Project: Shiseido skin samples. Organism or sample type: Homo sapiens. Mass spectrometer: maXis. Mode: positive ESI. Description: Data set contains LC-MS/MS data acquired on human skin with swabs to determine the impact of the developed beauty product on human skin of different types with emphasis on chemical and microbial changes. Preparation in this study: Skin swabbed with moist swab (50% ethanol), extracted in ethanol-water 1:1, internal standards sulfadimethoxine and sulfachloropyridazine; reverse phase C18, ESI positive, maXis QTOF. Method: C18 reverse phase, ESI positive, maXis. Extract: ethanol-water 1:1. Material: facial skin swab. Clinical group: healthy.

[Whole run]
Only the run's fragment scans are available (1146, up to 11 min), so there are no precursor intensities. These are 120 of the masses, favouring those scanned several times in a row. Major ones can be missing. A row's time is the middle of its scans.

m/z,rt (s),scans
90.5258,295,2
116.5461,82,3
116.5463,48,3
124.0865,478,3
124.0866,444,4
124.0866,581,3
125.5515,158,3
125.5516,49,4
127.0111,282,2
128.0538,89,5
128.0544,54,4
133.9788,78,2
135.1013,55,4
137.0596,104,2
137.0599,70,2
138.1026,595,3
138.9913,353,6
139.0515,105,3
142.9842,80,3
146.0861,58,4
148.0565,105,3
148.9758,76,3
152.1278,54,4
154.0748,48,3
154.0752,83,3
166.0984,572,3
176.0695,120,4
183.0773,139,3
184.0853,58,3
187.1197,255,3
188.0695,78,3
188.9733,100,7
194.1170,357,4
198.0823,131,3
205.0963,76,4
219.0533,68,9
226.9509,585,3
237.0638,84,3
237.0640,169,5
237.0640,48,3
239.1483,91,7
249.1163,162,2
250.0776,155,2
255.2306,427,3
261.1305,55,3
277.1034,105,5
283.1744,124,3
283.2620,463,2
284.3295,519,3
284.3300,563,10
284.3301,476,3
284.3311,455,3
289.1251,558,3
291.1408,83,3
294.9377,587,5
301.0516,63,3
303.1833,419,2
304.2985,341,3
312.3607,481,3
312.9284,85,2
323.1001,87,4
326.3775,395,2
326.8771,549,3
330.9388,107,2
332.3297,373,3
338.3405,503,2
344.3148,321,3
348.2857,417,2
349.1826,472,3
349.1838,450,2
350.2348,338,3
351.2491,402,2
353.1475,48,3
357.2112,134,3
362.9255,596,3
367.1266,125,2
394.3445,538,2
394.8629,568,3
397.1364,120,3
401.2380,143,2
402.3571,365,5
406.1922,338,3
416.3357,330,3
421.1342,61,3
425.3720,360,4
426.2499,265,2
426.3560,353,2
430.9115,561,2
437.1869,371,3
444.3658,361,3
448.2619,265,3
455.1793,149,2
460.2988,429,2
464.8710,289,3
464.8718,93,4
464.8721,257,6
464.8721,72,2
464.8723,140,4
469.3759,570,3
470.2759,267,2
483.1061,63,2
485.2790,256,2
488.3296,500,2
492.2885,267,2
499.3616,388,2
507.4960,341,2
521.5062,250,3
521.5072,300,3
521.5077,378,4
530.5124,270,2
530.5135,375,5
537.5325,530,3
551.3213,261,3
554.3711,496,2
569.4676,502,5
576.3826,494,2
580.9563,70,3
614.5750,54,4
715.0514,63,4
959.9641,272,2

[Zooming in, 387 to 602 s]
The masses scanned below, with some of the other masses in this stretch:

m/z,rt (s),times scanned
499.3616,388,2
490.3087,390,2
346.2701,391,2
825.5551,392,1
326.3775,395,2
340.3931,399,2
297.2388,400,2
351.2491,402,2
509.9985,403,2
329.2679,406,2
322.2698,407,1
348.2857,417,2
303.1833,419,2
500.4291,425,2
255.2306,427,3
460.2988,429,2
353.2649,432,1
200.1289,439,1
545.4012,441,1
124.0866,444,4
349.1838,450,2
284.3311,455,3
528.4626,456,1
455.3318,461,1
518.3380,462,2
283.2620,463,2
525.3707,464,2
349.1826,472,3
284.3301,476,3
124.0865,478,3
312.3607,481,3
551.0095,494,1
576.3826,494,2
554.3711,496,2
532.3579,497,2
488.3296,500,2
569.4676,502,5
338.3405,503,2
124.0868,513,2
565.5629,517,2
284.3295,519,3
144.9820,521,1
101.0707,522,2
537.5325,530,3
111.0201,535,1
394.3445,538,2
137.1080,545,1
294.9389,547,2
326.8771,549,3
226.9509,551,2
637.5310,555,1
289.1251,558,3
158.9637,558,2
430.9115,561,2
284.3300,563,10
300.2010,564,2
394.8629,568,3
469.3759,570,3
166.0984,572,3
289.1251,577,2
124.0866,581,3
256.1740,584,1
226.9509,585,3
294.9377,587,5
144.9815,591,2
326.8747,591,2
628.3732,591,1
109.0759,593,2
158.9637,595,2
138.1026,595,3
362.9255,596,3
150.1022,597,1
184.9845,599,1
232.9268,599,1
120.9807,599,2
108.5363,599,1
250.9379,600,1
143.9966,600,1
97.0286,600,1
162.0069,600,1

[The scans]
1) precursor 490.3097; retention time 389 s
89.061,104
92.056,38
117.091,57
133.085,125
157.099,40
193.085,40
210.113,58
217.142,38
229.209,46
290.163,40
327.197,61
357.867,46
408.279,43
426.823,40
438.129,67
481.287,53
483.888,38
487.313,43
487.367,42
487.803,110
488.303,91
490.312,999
Fragments with one fitting formula: 89.061 C4H9O2+. Commonly read as 89.061 (polyethylene glycol unit), though other structures fit.

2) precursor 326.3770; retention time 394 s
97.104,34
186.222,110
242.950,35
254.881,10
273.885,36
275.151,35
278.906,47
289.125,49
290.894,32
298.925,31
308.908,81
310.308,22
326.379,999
Tentatively Didecyl-dimethylammonium, CCCCCCCCCC[N+](C)(C)CCCCCCCCCC or a related isomer (C22H48N, [M]+).

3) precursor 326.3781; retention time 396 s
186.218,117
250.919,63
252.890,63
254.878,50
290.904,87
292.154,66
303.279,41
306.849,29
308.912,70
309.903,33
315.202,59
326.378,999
Best ion formula, uncertain: C22H48N+.

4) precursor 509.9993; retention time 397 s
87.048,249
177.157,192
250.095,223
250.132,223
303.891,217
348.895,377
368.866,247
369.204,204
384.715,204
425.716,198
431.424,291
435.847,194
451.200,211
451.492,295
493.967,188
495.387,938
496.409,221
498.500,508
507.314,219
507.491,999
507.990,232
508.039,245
No confident match or formula.

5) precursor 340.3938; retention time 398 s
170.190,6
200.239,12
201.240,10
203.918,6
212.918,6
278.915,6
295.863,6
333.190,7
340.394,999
Best ion formula, uncertain: C23H50N+. A better scan would help confirm this.

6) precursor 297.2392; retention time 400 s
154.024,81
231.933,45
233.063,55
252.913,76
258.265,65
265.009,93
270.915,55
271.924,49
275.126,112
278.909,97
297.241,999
Best ion formula, uncertain: C18H33O3+. A better scan would help confirm this.

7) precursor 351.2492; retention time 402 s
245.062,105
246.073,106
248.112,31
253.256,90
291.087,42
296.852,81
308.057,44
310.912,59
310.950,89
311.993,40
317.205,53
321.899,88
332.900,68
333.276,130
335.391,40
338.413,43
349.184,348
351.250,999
Best ion formula, uncertain: C19H36NaO4+. Another ion of the same compound would help confirm this.

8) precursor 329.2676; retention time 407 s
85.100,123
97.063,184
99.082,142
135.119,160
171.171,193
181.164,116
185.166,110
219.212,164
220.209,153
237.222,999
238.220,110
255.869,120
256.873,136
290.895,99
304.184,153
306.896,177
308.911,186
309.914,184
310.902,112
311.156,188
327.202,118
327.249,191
Ion formula C19H37O4+; adduct and structure open. A better scan would help confirm this. Some main peaks are unassigned, so the spectrum may be mixed.

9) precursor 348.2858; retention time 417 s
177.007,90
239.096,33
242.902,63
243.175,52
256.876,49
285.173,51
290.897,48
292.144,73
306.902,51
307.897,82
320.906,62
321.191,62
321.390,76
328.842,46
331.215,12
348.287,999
Best ion formula, uncertain: C22H38NO2+. A better scan would help confirm this.

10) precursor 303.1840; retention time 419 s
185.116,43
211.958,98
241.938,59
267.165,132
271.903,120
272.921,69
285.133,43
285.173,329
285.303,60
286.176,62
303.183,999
Mass differences fit H2O to 285.173, 2 H2O to 267.165.

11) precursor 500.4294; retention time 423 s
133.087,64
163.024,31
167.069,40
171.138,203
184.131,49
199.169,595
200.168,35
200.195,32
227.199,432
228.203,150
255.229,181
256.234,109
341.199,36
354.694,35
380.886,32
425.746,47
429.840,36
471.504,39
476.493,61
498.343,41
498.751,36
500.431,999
Ranked ion formulas (unconfirmed): C29H58NO5+ 0.48.

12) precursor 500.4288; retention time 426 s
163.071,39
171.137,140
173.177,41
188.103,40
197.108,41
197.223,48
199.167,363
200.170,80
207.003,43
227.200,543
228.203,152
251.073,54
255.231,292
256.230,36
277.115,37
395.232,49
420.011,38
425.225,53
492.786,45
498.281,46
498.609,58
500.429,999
Ranked ion formulas (unconfirmed): C29H58NO5+ 0.29. Fragments with one fitting formula: 173.177 C8H21N4+.

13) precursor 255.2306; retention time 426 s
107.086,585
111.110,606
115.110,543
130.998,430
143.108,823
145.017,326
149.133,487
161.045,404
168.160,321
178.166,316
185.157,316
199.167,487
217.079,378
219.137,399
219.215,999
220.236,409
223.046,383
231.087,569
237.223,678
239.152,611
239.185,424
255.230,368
Best ion formula, uncertain: C16H31O2+. Some main peaks are unassigned, so the spectrum may be mixed.

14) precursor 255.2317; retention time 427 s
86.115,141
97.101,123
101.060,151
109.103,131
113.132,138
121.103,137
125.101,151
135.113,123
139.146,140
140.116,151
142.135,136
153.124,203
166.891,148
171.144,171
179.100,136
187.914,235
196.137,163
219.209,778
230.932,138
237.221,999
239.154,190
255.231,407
Ion formula C16H31O2+; adduct and structure open.

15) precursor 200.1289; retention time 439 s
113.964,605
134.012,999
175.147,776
Best ion formula, uncertain: C10H18NO3+.

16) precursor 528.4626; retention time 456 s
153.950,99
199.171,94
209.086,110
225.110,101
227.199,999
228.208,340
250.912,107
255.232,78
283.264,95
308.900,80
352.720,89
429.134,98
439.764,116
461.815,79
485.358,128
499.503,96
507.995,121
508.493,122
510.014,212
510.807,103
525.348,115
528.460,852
Best ion formula, uncertain: C31H62NO5+. Estimated probability 0.81.
Ranked candidates for C31H62NO5 [M]+: bis(2-dodecanoyloxyethyl)-(2-hydroxyethyl)-methylazanium, CCCCCCCCCCCC(=O)OCC[N+](C)(CCO)CCOC(=O)CCCCCCCCCCC 38% | CCCCCCCCCCCC(=O)OCC[N+](C)(C)CC(O)COC(=O)CCCCCCCCCCC 4% | something else 58%
Peaks: 528.460 precursor | 283.264 C18H35O2+ | 255.232 C16H31O2+ | 227.199 C14H27O2+ | 225.110 C12H17O4+ | 199.171 C12H23O2+

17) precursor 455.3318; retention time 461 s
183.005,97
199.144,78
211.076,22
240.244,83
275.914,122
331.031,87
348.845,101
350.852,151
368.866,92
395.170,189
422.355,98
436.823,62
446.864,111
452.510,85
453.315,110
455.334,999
Best ion formula, uncertain: C24H48NaO6+. Another ion of the same compound would help confirm this.

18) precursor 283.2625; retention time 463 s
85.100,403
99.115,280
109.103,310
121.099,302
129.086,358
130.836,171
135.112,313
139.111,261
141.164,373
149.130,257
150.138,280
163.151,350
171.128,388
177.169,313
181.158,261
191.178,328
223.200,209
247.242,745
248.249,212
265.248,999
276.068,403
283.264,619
Ion C18H35O2+, likely [M+H]+ of C18H34O2; structure open. Some main peaks are unassigned, so the spectrum may be mixed.

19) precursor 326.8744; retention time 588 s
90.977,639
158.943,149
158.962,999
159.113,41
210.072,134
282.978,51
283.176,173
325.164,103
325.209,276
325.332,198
Reads as inorganic or metal-containing ion. A better scan would help confirm this. Estimated probability 0.73.

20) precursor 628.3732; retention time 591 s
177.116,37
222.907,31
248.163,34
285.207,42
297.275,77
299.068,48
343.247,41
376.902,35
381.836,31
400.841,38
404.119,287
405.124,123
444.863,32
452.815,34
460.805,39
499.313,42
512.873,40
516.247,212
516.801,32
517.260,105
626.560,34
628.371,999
Best ion formula, uncertain: C38H50N3O5+.

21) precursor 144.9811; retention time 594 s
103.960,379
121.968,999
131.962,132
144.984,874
Reads as inorganic or metal-containing ion. Estimated probability 0.80.

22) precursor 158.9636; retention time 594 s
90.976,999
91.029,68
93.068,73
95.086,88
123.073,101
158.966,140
Reads as salt cluster ion. A better scan would help confirm this. Estimated probability 0.94.

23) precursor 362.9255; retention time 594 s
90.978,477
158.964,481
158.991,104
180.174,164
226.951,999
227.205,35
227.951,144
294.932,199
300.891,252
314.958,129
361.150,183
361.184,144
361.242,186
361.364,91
Reads as salt cluster ion. Estimated probability 0.80.

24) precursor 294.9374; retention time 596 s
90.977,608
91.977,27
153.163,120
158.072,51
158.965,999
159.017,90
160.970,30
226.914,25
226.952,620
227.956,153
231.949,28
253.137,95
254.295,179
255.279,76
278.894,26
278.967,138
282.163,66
Reads as salt cluster ion. A better scan would help confirm this. Estimated probability 0.94.

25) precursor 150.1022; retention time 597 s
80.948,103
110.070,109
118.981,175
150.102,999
Best ion formula, uncertain: C8H12N3+.

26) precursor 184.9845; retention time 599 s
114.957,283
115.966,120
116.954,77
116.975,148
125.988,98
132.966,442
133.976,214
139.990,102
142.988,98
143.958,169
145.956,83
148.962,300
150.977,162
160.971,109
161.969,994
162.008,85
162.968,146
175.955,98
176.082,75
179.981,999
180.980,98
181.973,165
Reads as inorganic or metal-containing ion. A better scan would help confirm this. Estimated probability 0.78.

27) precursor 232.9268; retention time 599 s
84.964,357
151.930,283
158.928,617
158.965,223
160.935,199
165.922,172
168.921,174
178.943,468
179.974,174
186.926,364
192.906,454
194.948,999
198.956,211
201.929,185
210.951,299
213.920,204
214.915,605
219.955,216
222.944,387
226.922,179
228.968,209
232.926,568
Best ion formula, uncertain: C4H3NaO6PS+. Another ion of the same compound would help confirm this. Some main peaks are unassigned, so the spectrum may be mixed.

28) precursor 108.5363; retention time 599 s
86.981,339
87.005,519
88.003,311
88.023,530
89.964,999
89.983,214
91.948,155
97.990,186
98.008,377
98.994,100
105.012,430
Reads as inorganic or metal-containing ion. A better scan would help confirm this. Estimated probability 0.70.

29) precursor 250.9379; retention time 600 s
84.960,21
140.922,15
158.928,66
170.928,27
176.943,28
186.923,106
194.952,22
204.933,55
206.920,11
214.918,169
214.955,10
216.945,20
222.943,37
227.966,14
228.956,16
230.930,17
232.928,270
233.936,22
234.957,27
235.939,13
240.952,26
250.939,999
Reads as inorganic or metal-containing ion. Estimated probability 0.80.

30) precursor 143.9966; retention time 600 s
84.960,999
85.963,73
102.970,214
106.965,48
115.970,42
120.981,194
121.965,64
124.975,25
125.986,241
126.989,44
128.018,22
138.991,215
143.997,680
Reads as inorganic or metal-containing ion. Estimated probability 0.80.

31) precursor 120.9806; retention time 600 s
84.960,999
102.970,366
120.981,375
Mass differences fit H2O to 102.970, 2 H2O to 84.960.

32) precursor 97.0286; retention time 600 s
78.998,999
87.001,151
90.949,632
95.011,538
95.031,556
Best ion formula, uncertain: C5H5O2+.

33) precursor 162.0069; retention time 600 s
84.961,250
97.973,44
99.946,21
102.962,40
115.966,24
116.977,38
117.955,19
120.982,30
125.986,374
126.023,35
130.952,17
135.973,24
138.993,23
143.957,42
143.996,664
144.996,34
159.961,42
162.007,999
Reads as inorganic or metal-containing ion. Estimated probability 0.80.

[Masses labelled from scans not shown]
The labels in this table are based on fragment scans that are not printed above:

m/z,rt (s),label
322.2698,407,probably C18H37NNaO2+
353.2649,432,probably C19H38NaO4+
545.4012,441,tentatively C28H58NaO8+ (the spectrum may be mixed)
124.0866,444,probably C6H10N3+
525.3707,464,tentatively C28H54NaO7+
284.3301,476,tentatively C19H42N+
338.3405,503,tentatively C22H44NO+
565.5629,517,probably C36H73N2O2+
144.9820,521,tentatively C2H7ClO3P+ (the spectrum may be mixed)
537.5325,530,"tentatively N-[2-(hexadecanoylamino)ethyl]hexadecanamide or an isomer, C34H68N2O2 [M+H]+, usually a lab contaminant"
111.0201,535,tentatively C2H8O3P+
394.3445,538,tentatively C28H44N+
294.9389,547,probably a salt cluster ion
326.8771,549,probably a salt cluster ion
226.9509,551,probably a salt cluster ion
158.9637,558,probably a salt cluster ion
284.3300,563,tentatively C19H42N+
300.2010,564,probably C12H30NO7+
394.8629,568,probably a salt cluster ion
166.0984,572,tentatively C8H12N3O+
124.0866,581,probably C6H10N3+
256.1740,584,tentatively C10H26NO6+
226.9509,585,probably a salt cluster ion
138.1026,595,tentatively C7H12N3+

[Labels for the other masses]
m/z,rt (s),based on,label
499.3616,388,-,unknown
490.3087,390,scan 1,unknown
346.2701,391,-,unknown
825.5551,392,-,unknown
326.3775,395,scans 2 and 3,"tentatively Didecyl-dimethylammonium or an isomer, C22H48N [M]+, usually a lab contaminant"
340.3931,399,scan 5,tentatively C23H50N+
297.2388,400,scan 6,tentatively C18H33O3+
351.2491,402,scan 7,tentatively C19H36NaO4+
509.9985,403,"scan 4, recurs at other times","unknown (perhaps background, or a peak's tail)"
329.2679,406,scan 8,probably C19H37O4+ (the spectrum may be mixed)
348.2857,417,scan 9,tentatively C22H38NO2+
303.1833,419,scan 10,unknown
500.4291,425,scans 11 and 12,unknown
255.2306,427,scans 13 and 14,tentatively C16H31O2+ (the spectrum may be mixed)
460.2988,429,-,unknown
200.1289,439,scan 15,tentatively C10H18NO3+
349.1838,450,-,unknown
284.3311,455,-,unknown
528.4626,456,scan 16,tentatively C31H62NO5+
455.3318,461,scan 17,tentatively C24H48NaO6+
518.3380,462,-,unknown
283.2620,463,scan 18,probably C18H34O2 [M+H]+ (the spectrum may be mixed)
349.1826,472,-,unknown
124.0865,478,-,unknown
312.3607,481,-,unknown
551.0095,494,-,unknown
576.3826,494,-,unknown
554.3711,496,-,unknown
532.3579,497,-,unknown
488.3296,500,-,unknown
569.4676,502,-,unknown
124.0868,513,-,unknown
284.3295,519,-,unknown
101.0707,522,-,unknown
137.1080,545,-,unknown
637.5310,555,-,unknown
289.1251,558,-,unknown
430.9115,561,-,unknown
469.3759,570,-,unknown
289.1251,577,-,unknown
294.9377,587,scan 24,probably a salt cluster ion
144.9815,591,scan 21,probably an inorganic or metal-containing ion
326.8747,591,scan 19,probably an inorganic or metal-containing ion
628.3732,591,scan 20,tentatively C38H50N3O5+
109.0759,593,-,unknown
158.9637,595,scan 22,probably a salt cluster ion
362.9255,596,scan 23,probably a salt cluster ion
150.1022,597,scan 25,tentatively C8H12N3+
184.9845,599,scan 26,probably an inorganic or metal-containing ion
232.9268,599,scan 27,tentatively C4H3NaO6PS+ (the spectrum may be mixed)
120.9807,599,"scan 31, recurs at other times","unknown (perhaps background, or a peak's tail)"
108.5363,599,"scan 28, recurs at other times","probably an inorganic or metal-containing ion (perhaps background, or a peak's tail)"
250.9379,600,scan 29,probably an inorganic or metal-containing ion
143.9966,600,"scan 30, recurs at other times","probably an inorganic or metal-containing ion (perhaps background, or a peak's tail)"
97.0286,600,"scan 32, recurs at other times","tentatively C5H5O2+ (perhaps background, or a peak's tail)"
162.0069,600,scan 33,probably an inorganic or metal-containing ion